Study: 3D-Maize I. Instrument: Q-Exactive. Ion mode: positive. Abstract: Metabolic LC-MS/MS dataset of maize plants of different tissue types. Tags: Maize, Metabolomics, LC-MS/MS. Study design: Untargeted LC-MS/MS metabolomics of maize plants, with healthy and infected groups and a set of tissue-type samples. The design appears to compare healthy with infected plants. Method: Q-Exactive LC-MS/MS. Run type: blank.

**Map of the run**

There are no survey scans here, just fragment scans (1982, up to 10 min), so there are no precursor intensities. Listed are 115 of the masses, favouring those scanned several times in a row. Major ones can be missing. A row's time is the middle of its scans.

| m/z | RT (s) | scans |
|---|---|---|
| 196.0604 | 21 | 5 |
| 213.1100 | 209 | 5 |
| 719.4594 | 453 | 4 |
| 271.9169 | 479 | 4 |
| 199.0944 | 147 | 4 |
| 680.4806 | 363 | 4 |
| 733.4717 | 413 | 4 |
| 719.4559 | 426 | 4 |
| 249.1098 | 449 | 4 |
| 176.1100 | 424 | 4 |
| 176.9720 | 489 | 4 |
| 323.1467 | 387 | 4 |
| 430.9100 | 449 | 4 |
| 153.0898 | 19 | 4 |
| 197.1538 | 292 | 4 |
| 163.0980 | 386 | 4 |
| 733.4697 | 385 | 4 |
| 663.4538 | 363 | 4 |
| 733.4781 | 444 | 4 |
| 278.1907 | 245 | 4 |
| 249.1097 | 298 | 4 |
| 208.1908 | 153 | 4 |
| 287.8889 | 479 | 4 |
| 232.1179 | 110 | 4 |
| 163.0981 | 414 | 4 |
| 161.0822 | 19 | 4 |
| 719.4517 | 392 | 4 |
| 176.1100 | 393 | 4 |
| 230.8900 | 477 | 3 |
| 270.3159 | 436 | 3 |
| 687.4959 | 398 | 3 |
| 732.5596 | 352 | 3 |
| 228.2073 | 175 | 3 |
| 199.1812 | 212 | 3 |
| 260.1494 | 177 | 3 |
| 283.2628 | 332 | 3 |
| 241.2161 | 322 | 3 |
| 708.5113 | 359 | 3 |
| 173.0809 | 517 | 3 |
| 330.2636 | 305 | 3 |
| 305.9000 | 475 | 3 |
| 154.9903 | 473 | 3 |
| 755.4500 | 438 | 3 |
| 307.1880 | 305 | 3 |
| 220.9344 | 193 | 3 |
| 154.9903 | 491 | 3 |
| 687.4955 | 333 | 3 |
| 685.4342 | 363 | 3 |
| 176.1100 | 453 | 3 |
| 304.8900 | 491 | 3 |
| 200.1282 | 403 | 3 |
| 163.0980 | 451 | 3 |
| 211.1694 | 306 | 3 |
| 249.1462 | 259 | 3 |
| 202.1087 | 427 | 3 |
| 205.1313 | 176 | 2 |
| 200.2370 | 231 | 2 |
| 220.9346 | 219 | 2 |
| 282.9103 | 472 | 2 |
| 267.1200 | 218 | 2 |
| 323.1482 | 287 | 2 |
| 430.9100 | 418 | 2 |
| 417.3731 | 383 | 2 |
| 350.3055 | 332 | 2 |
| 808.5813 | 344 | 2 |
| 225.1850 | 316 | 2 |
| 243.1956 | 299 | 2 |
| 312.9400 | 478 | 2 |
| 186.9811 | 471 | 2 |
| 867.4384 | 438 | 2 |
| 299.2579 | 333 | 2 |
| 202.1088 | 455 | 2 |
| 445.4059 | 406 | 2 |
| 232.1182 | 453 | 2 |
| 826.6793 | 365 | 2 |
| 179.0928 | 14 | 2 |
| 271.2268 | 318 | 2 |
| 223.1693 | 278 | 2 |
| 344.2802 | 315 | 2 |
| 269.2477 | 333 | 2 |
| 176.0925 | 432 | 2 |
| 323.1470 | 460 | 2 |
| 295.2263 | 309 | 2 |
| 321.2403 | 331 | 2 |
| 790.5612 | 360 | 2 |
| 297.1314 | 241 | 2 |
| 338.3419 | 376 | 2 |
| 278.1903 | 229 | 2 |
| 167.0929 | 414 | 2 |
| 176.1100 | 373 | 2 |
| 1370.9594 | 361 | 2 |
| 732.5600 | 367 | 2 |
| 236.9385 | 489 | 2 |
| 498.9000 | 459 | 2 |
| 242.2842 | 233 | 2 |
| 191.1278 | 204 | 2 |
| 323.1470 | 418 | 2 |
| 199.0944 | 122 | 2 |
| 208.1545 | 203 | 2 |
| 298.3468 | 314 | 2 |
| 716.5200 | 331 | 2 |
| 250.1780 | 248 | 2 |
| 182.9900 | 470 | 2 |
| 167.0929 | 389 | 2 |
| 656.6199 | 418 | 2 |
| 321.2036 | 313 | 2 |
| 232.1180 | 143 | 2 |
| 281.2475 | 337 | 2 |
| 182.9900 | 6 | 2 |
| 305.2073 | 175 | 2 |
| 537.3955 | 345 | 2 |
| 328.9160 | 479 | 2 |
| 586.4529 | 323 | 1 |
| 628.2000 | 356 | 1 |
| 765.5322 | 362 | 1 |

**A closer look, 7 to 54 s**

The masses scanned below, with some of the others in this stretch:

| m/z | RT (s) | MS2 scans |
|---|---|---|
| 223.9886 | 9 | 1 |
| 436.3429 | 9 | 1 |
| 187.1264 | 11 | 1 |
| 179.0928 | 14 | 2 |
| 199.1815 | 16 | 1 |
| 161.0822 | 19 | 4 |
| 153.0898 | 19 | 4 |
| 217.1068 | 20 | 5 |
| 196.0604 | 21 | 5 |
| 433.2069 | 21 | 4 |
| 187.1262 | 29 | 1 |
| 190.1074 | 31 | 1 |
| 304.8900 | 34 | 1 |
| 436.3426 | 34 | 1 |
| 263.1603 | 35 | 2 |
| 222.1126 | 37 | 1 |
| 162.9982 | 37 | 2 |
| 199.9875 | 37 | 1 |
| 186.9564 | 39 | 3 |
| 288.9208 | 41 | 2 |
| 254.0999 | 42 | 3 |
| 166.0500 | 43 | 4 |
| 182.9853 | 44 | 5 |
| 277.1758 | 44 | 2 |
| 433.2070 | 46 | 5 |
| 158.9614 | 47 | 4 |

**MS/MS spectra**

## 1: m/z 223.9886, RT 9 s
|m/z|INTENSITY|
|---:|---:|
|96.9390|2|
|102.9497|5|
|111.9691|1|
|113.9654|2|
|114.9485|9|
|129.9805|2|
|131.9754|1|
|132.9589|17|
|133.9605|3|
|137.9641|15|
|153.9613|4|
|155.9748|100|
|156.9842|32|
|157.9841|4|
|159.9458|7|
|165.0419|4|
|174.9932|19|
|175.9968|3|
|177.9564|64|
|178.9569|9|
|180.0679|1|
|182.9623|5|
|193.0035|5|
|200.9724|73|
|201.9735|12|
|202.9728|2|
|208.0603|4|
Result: Reads as inorganic or metal-containing ion.

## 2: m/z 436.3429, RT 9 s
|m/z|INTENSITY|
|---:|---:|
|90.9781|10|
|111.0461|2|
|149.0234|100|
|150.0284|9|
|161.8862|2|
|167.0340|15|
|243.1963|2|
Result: C26H46NO4+; most likely C26H42O4 as [M+NH4]+. No structure assigned.
Ranked candidates for C26H42O4 [M+NH4]+: Dinonyl phthalate, CCCCCCCCCOC(=O)c1ccccc1C(=O)OCCCCCCCCC: 0.10; dinonan-2-yl benzene-1,3-dicarboxylate, CCCCCCCC(C)OC(=O)c1cccc(C(=O)OC(C)CCCCCCC)c1: 0.03; Di(2,6-dimethyl-4-heptyl) phthalate, CC(C)CC(CC(C)C)OC(=O)c1ccccc1C(=O)OC(CC(C)C)CC(C)C: 0.03; none of these: 0.84
Peaks: 167.0340 C8H7O4+; 149.0234 C8H5O3+

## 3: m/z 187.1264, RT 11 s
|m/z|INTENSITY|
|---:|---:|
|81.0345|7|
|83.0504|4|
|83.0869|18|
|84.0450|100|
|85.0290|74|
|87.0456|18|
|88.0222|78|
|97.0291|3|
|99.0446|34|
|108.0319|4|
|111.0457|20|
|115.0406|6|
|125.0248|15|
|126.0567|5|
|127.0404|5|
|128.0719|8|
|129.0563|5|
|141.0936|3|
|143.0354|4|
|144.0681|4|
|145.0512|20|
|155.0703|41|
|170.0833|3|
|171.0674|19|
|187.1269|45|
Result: Tentative composition C9H19N2S+. The call may need more than this one scan. Some main peaks are unassigned, so the spectrum may be mixed.

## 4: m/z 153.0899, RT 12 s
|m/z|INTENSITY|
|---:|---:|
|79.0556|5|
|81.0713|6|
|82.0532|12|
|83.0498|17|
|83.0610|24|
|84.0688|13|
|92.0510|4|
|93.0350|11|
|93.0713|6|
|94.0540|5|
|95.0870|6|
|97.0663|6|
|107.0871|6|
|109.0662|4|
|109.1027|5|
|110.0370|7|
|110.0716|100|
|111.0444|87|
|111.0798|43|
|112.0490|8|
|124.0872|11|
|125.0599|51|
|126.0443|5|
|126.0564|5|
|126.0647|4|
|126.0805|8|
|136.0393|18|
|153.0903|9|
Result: Losses from the precursor: C2H4 to 125.0599, C2H2O to 111.0798, C3H6 to 111.0444. Small ions: 125.0599 C7H9O2+, 124.0872 C6H10N3+, 111.0444 C6H7O2+, 110.0716 C5H8N3+, 83.0610 C4H7N2+, 83.0498 C5H7O+.

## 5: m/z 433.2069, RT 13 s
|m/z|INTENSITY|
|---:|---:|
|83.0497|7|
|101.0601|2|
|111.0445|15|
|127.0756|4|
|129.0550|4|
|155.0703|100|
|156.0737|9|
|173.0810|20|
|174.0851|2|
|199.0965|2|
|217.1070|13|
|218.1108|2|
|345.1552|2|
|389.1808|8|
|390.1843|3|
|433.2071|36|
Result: [M+H]+ of C20H32O10; best candidate, uncertain: 1,4,7,14,17,20-hexaoxacyclohexacosane-8,13,21,26-tetrone, O=C1CCCCC(=O)OCCOCCOC(=O)CCCCC(=O)OCCOCCO1. Likely class: Carboxylic acids and derivatives.
Ranked candidates for C20H32O10 [M+H]+: 1,4,7,14,17,20-hexaoxacyclohexacosane-8,13,21,26-tetrone, O=C1CCCCC(=O)OCCOCCOC(=O)CCCCC(=O)OCCOCCO1: 0.67; none of these: 0.33
Peaks: 433.2071 C20H33O10+ (precursor); 389.1808 C18H29O9+ loss of C2H4O; 173.0810 C8H13O4+; 155.0703 C8H11O3+; 127.0756 C7H11O2+; 111.0445 C6H7O2+; 83.0497 C5H7O+

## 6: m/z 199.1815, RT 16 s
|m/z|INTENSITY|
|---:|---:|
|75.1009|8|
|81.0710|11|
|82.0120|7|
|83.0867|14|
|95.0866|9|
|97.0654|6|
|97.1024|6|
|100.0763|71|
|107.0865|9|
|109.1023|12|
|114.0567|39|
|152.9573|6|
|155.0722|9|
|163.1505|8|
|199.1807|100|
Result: Tentative composition C11H23N2O+.
Peaks: 199.1807 C11H23N2O+ (precursor); 109.1023 C8H13+ loss of C3H10N2O; 107.0865 C8H11+; 100.0763 C5H10NO+ loss of C6H13N; 97.1024 C7H13+; 97.0654 C6H9O+; 95.0866 C7H11+; 83.0867 C6H11+; 81.0710 C6H9+

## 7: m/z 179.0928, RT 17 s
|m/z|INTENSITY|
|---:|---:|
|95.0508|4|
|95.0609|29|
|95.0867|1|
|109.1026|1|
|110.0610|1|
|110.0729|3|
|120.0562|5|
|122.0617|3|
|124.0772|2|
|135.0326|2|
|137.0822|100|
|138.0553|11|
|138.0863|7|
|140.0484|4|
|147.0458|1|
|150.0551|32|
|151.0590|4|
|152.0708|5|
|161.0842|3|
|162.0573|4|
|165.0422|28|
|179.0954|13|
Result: Tentative composition C8H11N4O+.
Peaks: 179.0954 C8H11N4O+ (precursor); 150.0551 C6H6N4O+•; 137.0822 C6H9N4+ loss of C2H2O; 120.0562 C6H6N3+ loss of C2H5NO; 95.0609 C5H7N2+ loss of C3H4N2O

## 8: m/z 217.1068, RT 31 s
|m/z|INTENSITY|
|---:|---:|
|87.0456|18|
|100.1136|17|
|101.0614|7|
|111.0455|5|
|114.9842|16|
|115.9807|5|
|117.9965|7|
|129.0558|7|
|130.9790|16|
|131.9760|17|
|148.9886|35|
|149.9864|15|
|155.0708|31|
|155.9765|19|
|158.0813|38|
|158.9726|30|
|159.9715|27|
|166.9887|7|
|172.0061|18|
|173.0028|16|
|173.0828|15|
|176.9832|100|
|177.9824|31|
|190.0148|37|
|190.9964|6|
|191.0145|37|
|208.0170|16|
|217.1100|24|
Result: Composition C10H17O5+; not identified further. A better scan would help confirm this. Some main peaks are unassigned, so the spectrum may be mixed.

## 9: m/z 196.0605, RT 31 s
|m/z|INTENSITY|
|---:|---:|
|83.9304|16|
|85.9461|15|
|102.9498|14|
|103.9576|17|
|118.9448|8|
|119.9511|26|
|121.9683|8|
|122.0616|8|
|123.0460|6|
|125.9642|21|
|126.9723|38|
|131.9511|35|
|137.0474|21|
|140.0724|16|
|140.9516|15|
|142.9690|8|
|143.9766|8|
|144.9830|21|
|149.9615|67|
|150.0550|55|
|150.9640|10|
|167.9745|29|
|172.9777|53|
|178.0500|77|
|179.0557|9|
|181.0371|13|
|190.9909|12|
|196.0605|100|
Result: C9H10NO4+; most likely C9H9NO4 as [M+H]+. No structure assigned. Some main peaks are unassigned, so the spectrum may be mixed.

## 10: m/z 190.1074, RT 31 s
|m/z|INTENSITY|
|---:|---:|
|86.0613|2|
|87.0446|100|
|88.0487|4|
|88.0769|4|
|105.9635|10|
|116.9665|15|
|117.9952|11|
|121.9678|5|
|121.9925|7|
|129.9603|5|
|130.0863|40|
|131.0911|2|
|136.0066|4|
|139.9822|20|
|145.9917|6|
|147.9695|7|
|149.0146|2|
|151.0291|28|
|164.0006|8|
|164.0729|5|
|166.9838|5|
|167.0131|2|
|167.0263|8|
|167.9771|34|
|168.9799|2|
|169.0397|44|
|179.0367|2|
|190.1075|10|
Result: Composition C8H16NO4+; not identified further. A better scan would help confirm this. Some main peaks are unassigned, so the spectrum may be mixed.

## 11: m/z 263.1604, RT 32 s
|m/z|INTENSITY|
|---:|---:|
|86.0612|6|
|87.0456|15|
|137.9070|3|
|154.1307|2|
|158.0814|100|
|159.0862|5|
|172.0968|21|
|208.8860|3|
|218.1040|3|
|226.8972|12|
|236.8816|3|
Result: Tentative composition C11H23N2O5+.
Ranked candidates: NCCOCCOCCNC(=O)CCCC(=O)O as [M+H]+: 0.06; 2-(butanoylamino)-5-ethoxy-5-oxopentanoic acid, CCCC(=O)NC(CCC(=O)OCC)C(=O)O as [M+NH4]+: 0.06; none of these: 0.88
Peaks: 172.0968 C8H14NO3+ loss of C3H9NO2; 158.0814 C7H12NO3+; 86.0612 C4H8NO+

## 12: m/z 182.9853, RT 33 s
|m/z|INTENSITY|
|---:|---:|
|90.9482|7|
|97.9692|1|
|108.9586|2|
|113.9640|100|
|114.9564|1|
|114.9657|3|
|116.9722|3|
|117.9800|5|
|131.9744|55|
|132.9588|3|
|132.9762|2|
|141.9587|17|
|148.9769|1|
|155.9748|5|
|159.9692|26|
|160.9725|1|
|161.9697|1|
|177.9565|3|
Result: Reads as inorganic or metal-containing ion.

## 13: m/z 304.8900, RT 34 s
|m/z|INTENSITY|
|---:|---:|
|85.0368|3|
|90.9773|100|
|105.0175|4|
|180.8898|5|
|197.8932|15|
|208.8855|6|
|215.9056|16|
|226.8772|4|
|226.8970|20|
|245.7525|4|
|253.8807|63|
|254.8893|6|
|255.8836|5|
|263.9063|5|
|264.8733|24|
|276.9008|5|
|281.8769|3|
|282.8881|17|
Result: Reads as inorganic or metal-containing ion.

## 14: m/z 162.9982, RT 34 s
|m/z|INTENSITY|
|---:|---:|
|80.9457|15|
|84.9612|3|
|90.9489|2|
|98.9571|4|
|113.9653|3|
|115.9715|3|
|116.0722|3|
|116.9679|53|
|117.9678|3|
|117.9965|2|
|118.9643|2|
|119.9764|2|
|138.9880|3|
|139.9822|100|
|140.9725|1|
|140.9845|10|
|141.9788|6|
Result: Reads as inorganic or metal-containing ion.

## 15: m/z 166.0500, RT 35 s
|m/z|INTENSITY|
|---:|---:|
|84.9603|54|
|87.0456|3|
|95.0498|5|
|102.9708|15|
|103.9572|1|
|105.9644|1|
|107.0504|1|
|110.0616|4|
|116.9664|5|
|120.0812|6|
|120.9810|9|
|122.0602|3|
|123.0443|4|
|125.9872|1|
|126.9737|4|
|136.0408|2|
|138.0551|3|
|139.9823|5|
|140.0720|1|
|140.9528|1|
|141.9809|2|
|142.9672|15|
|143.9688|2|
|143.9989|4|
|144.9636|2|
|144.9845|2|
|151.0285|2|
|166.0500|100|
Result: Reads as metal adduct ion.

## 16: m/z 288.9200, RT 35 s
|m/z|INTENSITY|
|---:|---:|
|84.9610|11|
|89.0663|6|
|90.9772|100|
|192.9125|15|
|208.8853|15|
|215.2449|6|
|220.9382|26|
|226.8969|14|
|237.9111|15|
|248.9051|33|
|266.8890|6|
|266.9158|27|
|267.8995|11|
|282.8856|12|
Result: Reads as inorganic or metal-containing ion.

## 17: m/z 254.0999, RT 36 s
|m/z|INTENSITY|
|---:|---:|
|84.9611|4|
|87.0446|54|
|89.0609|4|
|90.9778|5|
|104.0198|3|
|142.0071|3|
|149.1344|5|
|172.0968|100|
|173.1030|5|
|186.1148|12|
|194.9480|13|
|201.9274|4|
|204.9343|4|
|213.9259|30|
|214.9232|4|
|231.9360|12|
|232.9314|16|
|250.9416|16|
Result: [M+Na]+ of C10H17NO5; best candidate, uncertain: 2-[acetyl(2-acetyloxyethyl)amino]ethyl acetate, CC(=O)OCCN(CCOC(C)=O)C(C)=O.
Ranked candidates for C10H17NO5 [M+Na]+: 2-[acetyl(2-acetyloxyethyl)amino]ethyl acetate, CC(=O)OCCN(CCOC(C)=O)C(C)=O: 0.55; none of these: 0.45
Peaks: 172.0968 C8H14NO3+ loss of C2H3NaO2; 87.0446 C4H7O2+

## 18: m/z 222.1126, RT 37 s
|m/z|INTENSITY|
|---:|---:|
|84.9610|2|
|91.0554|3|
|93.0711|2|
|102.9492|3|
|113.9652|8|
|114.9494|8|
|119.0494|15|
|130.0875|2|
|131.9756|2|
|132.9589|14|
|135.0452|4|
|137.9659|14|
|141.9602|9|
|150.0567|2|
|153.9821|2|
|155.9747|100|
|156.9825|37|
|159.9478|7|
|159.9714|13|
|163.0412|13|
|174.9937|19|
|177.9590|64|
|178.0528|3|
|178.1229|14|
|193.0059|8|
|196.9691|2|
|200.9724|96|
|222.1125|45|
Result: Tentative composition C12H16NO3+. This ion alone may not settle the call. Some main peaks are unassigned, so the spectrum may be mixed.

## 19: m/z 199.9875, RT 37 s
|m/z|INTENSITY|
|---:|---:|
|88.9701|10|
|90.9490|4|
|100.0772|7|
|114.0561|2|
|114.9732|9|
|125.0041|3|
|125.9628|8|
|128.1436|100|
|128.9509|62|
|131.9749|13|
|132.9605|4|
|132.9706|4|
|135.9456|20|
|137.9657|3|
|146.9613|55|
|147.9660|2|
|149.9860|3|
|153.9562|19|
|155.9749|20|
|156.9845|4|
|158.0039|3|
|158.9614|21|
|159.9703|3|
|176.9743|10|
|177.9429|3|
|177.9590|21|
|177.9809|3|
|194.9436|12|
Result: Reads as inorganic or metal-containing ion.

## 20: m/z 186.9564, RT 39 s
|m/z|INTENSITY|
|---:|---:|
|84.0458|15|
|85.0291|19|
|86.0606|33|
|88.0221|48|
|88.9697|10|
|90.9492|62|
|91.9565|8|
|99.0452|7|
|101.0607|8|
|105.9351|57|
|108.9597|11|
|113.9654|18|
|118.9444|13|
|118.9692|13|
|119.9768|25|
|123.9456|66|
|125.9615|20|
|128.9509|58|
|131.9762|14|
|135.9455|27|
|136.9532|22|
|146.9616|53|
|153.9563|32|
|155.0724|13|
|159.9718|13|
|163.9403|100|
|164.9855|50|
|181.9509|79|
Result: Reads as inorganic or metal-containing ion.

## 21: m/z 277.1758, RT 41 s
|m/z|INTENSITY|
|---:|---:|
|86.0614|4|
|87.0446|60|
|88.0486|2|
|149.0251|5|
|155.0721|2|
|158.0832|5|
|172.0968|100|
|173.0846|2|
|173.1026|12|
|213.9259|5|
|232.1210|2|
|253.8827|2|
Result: Tentative composition C12H25N2O5+.
Peaks: 172.0968 C8H14NO3+; 87.0446 C4H7O2+

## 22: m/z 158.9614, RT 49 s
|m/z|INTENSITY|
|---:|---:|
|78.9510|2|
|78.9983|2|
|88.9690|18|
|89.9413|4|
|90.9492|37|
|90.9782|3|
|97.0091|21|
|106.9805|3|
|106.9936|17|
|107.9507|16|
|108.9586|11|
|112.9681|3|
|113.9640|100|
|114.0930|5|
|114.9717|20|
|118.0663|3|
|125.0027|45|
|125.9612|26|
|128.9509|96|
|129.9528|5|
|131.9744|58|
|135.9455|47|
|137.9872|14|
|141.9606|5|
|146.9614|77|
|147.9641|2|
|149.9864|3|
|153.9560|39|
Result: Reads as salt cluster ion.

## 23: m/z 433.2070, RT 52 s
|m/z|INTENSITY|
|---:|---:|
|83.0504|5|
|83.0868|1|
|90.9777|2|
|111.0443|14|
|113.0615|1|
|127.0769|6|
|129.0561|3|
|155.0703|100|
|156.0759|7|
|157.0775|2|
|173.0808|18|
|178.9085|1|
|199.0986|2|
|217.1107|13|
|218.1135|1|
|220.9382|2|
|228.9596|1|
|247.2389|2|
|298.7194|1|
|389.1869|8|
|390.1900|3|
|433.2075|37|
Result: [2M+H]+ of C10H16O5; best candidate, uncertain: Lactone G (AA-DEG), O=C1CCCCC(=O)OCCOCCO1. This ion alone may not settle the call.
Peaks: 433.2075 C20H33O10+ (precursor); 173.0808 C8H13O4+; 155.0703 C8H11O3+; 127.0769 C7H11O2+; 111.0443 C6H7O2+; 83.0504 C5H7O+

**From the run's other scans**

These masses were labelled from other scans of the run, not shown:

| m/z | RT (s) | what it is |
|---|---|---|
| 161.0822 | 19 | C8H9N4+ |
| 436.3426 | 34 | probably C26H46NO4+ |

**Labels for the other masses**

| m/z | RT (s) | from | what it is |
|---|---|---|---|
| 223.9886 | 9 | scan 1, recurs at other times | probably an inorganic or metal-containing ion (perhaps background, or a peak's tail) |
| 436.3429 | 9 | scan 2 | probably C26H42O4 [M+NH4]+ |
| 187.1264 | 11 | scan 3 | tentatively C9H19N2S+ (the spectrum may be mixed) |
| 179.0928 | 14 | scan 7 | tentatively C8H11N4O+ |
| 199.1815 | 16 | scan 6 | tentatively C11H23N2O+ |
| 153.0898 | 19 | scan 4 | unassigned |
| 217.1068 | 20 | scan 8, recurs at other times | probably C10H17O5+ (the spectrum may be mixed) (perhaps background, or a peak's tail) |
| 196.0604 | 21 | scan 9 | probably C9H9NO4 [M+H]+ (the spectrum may be mixed) |
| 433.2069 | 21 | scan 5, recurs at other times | tentatively 1,4,7,14,17,20-hexaoxacyclohexacosane-8,13,21,26-tetrone, C20H32O10 [M+H]+, usually a lab contaminant (perhaps background, or a peak's tail) |
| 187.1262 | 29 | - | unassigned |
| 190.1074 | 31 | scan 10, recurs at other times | probably C8H16NO4+ (the spectrum may be mixed) (perhaps background, or a peak's tail) |
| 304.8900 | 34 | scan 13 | probably an inorganic or metal-containing ion |
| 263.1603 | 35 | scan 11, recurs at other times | tentatively C11H23N2O5+ (perhaps background, or a peak's tail) |
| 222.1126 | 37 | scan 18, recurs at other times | tentatively C12H16NO3+ (the spectrum may be mixed) (perhaps background, or a peak's tail) |
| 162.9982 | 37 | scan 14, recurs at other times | probably an inorganic or metal-containing ion (perhaps background, or a peak's tail) |
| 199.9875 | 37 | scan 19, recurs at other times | probably an inorganic or metal-containing ion (perhaps background, or a peak's tail) |
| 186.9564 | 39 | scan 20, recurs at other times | probably an inorganic or metal-containing ion (perhaps background, or a peak's tail) |
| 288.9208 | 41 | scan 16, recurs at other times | probably an inorganic or metal-containing ion (perhaps background, or a peak's tail) |
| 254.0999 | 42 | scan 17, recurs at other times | tentatively 2-[acetyl(2-acetyloxyethyl)amino]ethyl acetate, C10H17NO5 [M+Na]+, usually a lab contaminant (perhaps background, or a peak's tail) |
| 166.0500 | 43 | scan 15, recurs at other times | probably a metal adduct ion (perhaps background, or a peak's tail) |
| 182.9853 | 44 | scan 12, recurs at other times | probably an inorganic or metal-containing ion (perhaps background, or a peak's tail) |
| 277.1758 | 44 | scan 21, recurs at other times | tentatively C12H25N2O5+ (perhaps background, or a peak's tail) |
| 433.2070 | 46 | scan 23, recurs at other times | tentatively Lactone G (AA-DEG), C10H16O5 [2M+H]+, usually a lab contaminant (perhaps background, or a peak's tail) |
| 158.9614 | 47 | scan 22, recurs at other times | probably a salt cluster ion (perhaps background, or a peak's tail) |